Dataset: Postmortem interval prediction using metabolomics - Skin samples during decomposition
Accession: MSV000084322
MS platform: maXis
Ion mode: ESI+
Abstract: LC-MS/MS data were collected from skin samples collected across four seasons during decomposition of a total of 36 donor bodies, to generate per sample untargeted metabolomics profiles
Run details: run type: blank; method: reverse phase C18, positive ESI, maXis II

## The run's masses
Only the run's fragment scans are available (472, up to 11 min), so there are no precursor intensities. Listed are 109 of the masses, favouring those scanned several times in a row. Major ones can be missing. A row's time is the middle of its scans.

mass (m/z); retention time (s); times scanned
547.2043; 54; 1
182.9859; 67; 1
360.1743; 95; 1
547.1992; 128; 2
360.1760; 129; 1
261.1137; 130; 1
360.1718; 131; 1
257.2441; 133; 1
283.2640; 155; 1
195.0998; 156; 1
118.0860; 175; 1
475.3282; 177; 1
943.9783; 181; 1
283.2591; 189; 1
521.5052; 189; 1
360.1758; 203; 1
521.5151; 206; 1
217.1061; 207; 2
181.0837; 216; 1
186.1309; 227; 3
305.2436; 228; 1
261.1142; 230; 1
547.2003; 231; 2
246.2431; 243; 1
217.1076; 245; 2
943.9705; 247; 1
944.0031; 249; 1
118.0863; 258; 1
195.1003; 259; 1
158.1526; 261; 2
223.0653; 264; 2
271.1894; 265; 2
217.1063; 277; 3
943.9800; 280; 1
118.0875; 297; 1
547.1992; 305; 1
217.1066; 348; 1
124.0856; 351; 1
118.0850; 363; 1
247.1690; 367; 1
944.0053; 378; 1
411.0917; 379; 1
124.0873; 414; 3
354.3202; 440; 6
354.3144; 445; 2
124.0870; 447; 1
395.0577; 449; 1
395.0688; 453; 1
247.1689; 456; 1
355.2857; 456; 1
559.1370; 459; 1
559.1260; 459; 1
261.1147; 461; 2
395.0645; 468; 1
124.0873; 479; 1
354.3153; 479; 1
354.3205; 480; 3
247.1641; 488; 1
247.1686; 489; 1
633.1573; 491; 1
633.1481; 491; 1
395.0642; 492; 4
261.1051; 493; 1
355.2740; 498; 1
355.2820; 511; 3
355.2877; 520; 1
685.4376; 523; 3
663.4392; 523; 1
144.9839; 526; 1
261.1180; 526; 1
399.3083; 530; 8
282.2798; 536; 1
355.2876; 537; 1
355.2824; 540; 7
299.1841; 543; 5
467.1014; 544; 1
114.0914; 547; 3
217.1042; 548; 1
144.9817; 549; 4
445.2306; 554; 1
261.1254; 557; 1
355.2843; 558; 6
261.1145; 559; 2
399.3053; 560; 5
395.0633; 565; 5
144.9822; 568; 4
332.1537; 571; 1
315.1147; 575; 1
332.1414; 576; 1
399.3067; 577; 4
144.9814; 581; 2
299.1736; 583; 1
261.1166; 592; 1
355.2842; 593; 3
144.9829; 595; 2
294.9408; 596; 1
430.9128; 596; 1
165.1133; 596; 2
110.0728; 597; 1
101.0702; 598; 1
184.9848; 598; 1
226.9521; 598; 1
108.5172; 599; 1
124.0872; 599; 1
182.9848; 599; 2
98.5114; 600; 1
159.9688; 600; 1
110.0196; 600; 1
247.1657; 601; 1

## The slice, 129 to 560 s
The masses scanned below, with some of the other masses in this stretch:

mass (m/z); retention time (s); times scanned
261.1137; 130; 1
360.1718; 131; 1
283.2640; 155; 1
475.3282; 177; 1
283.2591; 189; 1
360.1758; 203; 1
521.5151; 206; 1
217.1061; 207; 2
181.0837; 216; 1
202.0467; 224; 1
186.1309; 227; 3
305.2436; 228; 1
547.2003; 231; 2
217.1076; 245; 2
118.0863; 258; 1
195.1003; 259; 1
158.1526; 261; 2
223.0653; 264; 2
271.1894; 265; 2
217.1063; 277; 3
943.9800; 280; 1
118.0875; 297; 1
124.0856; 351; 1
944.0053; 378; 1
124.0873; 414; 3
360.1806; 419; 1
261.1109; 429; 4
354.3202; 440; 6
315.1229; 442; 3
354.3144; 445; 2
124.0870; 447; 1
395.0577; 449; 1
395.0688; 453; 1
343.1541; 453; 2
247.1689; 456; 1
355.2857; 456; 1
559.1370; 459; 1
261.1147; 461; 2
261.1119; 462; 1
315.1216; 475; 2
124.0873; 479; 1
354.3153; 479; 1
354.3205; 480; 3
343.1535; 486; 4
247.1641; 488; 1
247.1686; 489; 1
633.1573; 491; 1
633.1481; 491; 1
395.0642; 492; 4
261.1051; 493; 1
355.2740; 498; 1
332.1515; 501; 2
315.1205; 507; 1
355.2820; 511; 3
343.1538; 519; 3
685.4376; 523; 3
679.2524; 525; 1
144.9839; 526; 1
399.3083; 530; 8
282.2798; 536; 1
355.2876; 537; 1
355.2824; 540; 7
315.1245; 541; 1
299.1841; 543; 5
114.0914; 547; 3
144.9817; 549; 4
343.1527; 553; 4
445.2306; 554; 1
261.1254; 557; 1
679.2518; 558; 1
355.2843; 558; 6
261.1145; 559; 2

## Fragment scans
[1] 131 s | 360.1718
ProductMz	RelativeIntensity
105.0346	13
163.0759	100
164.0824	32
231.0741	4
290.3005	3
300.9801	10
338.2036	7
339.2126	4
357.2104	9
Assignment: Formula candidates: C21H27ClNO2+, score 0.15.

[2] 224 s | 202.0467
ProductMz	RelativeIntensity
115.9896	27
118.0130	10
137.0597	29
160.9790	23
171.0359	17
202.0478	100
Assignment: Ion formula probably C9H9NNaO3+.

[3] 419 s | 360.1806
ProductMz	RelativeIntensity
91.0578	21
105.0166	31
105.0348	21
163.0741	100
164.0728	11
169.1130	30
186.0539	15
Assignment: [M+NH4]+ of C20H22O5; probably Di(propylene glycol) dibenzoate, CC(COCC(C)OC(=O)c1ccccc1)OC(=O)c1ccccc1 or a near isomer. Class: Benzene and substituted derivatives. A better scan would help confirm this.
Chance of each structure for C20H22O5 [M+NH4]+:
Di(propylene glycol) dibenzoate, CC(COCC(C)OC(=O)c1ccccc1)OC(=O)c1ccccc1 46%
2-(2-benzoyloxypropoxy)propyl benzoate, CC(COC(=O)c1ccccc1)OCC(C)OC(=O)c1ccccc1 19%
2-(1-benzoyloxypropan-2-yloxy)propyl benzoate, CC(COC(=O)c1ccccc1)OC(C)COC(=O)c1ccccc1 9%
3-(3-benzoyloxypropoxy)propyl benzoate, O=C(OCCCOCCCOC(=O)c1ccccc1)c1ccccc1 8%
something else 18%

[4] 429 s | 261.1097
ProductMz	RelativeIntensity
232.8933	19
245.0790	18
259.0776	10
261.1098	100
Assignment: Ion formula probably C15H17O4+. Possibly formed in the source.

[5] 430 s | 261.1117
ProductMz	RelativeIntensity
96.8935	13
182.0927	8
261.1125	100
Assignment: Ion formula probably C13H18NaO4+. Another ion of the same compound would help confirm this.

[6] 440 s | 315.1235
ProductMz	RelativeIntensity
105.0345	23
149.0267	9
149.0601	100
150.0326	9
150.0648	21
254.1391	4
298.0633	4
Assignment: Likely Diethylene glycol dibenzoate, O=C(OCCOCCOC(=O)c1ccccc1)c1ccccc1 (C18H18O5, [M+H]+).
Chance of each structure for C18H18O5 [M+H]+:
Diethylene glycol dibenzoate, O=C(OCCOCCOC(=O)c1ccccc1)c1ccccc1 88%
something else 12%

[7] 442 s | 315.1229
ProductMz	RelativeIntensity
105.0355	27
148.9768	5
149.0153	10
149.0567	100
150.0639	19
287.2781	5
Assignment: Ion formula C18H19O5+; adduct and structure open. A better scan would help confirm this. Much of the strong signal is not assigned to this ion.

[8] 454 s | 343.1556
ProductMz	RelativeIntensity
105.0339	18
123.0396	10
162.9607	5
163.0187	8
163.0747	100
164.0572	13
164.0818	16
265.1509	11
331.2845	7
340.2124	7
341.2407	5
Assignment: Tentatively Di(propylene glycol) dibenzoate, CC(COCC(C)OC(=O)c1ccccc1)OC(=O)c1ccccc1 (C20H22O5, [M+H]+). Class: Benzene and substituted derivatives.
Chance of each structure for C20H22O5 [M+H]+:
Di(propylene glycol) dibenzoate, CC(COCC(C)OC(=O)c1ccccc1)OC(=O)c1ccccc1 59%
2-(2-benzoyloxypropoxy)propyl benzoate, CC(COC(=O)c1ccccc1)OCC(C)OC(=O)c1ccccc1 11%
3-(3-benzoyloxypropoxy)propyl benzoate, O=C(OCCCOCCCOC(=O)c1ccccc1)c1ccccc1 10%
2-(1-benzoyloxypropan-2-yloxy)propyl benzoate, CC(COC(=O)c1ccccc1)OC(C)COC(=O)c1ccccc1 9%
something else 11%

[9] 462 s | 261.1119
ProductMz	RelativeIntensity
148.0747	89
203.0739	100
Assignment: Ion formula C13H18NaO4+; adduct and structure open. Another ion of the same compound would help confirm this.

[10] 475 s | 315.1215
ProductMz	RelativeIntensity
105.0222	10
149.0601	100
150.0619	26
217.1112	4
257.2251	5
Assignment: [M+H]+ of C18H18O5; probably Diethylene glycol dibenzoate, O=C(OCCOCCOC(=O)c1ccccc1)c1ccccc1 or a near isomer.
Chance of each structure for C18H18O5 [M+H]+:
Diethylene glycol dibenzoate, O=C(OCCOCCOC(=O)c1ccccc1)c1ccccc1 44%
something else 56%

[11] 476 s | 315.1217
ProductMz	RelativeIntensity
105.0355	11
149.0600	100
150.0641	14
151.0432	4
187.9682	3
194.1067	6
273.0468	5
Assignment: Likely Diethylene glycol dibenzoate, O=C(OCCOCCOC(=O)c1ccccc1)c1ccccc1 (C18H18O5, [M+H]+). A better scan would help confirm this.
Chance of each structure for C18H18O5 [M+H]+:
Diethylene glycol dibenzoate, O=C(OCCOCCOC(=O)c1ccccc1)c1ccccc1 87%
something else 13%

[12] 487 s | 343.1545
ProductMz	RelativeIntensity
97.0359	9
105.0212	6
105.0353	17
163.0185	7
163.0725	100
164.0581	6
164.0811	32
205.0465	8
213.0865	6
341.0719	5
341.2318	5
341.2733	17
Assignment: Ion formula C20H23O5+; adduct and structure open. A better scan would help confirm this. Much of the strong signal is not assigned to this ion.

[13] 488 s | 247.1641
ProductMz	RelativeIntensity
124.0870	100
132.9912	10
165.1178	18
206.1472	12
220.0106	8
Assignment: Possibly a dimer of the ion at 124.0870. Formula candidates: C11H23N2O4+, score 0.08.

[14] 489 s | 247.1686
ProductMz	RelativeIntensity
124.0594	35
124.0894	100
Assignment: Ion formula C12H19N6+; adduct and structure open. A better scan would help confirm this. Much of the strong signal is not assigned to this ion.

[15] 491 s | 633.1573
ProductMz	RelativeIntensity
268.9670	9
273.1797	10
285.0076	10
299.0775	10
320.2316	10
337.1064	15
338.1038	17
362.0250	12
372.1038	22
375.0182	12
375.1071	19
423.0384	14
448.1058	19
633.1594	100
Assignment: Formula candidates: C26H34O16P+, score 0.19.

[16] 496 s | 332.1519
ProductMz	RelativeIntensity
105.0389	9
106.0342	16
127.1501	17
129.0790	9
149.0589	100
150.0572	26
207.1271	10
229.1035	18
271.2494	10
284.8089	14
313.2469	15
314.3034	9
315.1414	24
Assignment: Ion formula C18H22NO5+; adduct and structure open. A better scan would help confirm this. Much of the strong signal is not assigned to this ion.

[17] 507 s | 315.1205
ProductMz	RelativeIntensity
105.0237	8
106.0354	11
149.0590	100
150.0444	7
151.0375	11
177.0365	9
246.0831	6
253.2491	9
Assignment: Likely Diethylene glycol dibenzoate, O=C(OCCOCCOC(=O)c1ccccc1)c1ccccc1 (C18H18O5, [M+H]+). A better scan would help confirm this.
Chance of each structure for C18H18O5 [M+H]+:
Diethylene glycol dibenzoate, O=C(OCCOCCOC(=O)c1ccccc1)c1ccccc1 83%
something else 17%

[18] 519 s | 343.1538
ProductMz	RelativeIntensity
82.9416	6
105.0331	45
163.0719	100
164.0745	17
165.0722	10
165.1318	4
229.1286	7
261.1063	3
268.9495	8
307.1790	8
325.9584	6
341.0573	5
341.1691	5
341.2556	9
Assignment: Ion formula C20H23O5+; adduct and structure open. A better scan would help confirm this. Much of the strong signal is not assigned to this ion.

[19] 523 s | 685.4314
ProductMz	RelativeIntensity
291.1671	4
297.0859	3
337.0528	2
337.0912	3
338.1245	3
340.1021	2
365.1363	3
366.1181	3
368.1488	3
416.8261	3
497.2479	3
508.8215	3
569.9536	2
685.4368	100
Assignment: Ion formula probably C42H63NaO4P+. Another ion of the same compound would help confirm this.

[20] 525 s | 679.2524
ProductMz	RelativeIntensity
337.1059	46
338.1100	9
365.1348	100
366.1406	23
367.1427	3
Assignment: Formula candidates: C33H43O15+, score 0.13; C28H43N2O17+, score 0.09; C40H39O10+, score 0.08.

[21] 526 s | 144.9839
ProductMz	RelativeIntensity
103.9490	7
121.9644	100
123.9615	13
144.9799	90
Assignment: Reads as inorganic or metal-containing ion.

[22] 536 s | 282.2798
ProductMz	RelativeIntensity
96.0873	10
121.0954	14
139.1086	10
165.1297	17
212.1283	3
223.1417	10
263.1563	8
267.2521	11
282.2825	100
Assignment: Ion formula probably C18H36NO+. A better scan would help confirm this.

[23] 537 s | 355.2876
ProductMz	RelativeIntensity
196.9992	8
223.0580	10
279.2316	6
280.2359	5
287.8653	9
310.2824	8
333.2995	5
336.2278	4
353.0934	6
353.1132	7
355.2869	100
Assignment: Ion formula probably C21H39O4+. A better scan would help confirm this.

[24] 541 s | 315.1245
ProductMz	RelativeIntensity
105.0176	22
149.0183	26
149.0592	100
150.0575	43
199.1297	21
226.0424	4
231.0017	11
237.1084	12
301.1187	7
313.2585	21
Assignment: Ion formula probably C18H19O5+. A better scan would help confirm this.

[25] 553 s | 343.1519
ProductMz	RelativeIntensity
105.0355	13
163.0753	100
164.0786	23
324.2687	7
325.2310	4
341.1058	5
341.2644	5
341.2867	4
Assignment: Likely Di(propylene glycol) dibenzoate, CC(COCC(C)OC(=O)c1ccccc1)OC(=O)c1ccccc1 (C20H22O5, [M+H]+). A better scan would help confirm this.
Chance of each structure for C20H22O5 [M+H]+:
Di(propylene glycol) dibenzoate, CC(COCC(C)OC(=O)c1ccccc1)OC(=O)c1ccccc1 77%
something else 23%

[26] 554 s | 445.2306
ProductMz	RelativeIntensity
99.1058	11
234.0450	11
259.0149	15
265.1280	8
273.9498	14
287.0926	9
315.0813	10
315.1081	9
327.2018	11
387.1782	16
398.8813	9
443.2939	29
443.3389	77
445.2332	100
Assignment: Ion formula probably C20H39NaO7P+. A better scan would help confirm this. Much of the strong signal is not assigned to this ion.

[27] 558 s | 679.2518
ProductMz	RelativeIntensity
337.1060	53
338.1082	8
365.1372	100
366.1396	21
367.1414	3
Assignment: Formula candidates: C40H39O10+, score 0.16.

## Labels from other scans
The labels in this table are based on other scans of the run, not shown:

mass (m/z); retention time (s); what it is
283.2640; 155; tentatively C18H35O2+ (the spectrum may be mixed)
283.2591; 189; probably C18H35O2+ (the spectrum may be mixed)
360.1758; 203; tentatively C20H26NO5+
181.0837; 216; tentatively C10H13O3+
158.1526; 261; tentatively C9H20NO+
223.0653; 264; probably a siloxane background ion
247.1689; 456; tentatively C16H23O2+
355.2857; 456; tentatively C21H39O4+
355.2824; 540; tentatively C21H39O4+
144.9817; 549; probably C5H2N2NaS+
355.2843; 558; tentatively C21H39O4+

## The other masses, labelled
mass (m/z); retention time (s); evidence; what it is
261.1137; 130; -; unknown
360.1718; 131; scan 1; unknown
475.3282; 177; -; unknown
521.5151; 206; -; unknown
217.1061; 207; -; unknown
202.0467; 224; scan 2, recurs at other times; tentatively C9H9NNaO3+ (perhaps background, or a peak's tail)
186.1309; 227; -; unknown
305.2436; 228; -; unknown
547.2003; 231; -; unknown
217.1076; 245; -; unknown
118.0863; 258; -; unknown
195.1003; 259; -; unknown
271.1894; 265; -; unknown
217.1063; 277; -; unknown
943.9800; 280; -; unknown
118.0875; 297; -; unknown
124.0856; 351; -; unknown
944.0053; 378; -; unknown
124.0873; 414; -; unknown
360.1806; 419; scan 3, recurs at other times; likely Di(propylene glycol) dibenzoate or an isomer, C20H22O5 [M+NH4]+, usually a lab contaminant (perhaps background, or a peak's tail)
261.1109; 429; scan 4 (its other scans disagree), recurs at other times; tentatively C15H17O4+ (perhaps background, or a peak's tail)
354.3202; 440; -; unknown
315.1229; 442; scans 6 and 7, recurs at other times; likely Diethylene glycol dibenzoate, C18H18O5 [M+H]+, usually a lab contaminant (perhaps background, or a peak's tail)
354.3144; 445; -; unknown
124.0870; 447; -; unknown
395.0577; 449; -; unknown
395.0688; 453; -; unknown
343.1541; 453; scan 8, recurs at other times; tentatively Di(propylene glycol) dibenzoate, C20H22O5 [M+H]+, usually a lab contaminant (perhaps background, or a peak's tail)
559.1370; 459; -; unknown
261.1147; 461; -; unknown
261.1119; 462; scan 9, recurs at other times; probably C13H18NaO4+ (perhaps background, or a peak's tail)
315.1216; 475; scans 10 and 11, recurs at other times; likely Diethylene glycol dibenzoate or an isomer, C18H18O5 [M+H]+, usually a lab contaminant (perhaps background, or a peak's tail)
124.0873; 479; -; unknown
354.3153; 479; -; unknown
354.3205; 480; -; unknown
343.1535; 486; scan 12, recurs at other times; probably C20H23O5+ (the spectrum may be mixed) (perhaps background, or a peak's tail)
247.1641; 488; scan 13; unknown
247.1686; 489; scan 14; probably C12H19N6+ (the spectrum may be mixed)
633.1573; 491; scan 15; unknown
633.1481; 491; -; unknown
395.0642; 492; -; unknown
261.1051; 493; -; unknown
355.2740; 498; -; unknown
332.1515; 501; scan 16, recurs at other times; probably C18H22NO5+ (the spectrum may be mixed) (perhaps background, or a peak's tail)
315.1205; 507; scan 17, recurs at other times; likely Diethylene glycol dibenzoate, C18H18O5 [M+H]+, usually a lab contaminant (perhaps background, or a peak's tail)
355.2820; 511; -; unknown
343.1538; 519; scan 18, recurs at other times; probably C20H23O5+ (the spectrum may be mixed) (perhaps background, or a peak's tail)
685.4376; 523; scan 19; tentatively C42H63NaO4P+
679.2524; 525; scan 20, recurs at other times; unknown (perhaps background, or a peak's tail)
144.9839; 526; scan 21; probably an inorganic or metal-containing ion
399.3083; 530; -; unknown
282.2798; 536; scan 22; tentatively C18H36NO+
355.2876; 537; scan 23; tentatively C21H39O4+
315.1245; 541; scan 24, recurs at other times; tentatively C18H19O5+ (perhaps background, or a peak's tail)
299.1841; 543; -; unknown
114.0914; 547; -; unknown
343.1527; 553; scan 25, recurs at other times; likely Di(propylene glycol) dibenzoate, C20H22O5 [M+H]+, usually a lab contaminant (perhaps background, or a peak's tail)
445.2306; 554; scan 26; tentatively C20H39NaO7P+ (the spectrum may be mixed)
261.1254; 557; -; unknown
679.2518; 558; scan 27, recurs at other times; unknown (perhaps background, or a peak's tail)
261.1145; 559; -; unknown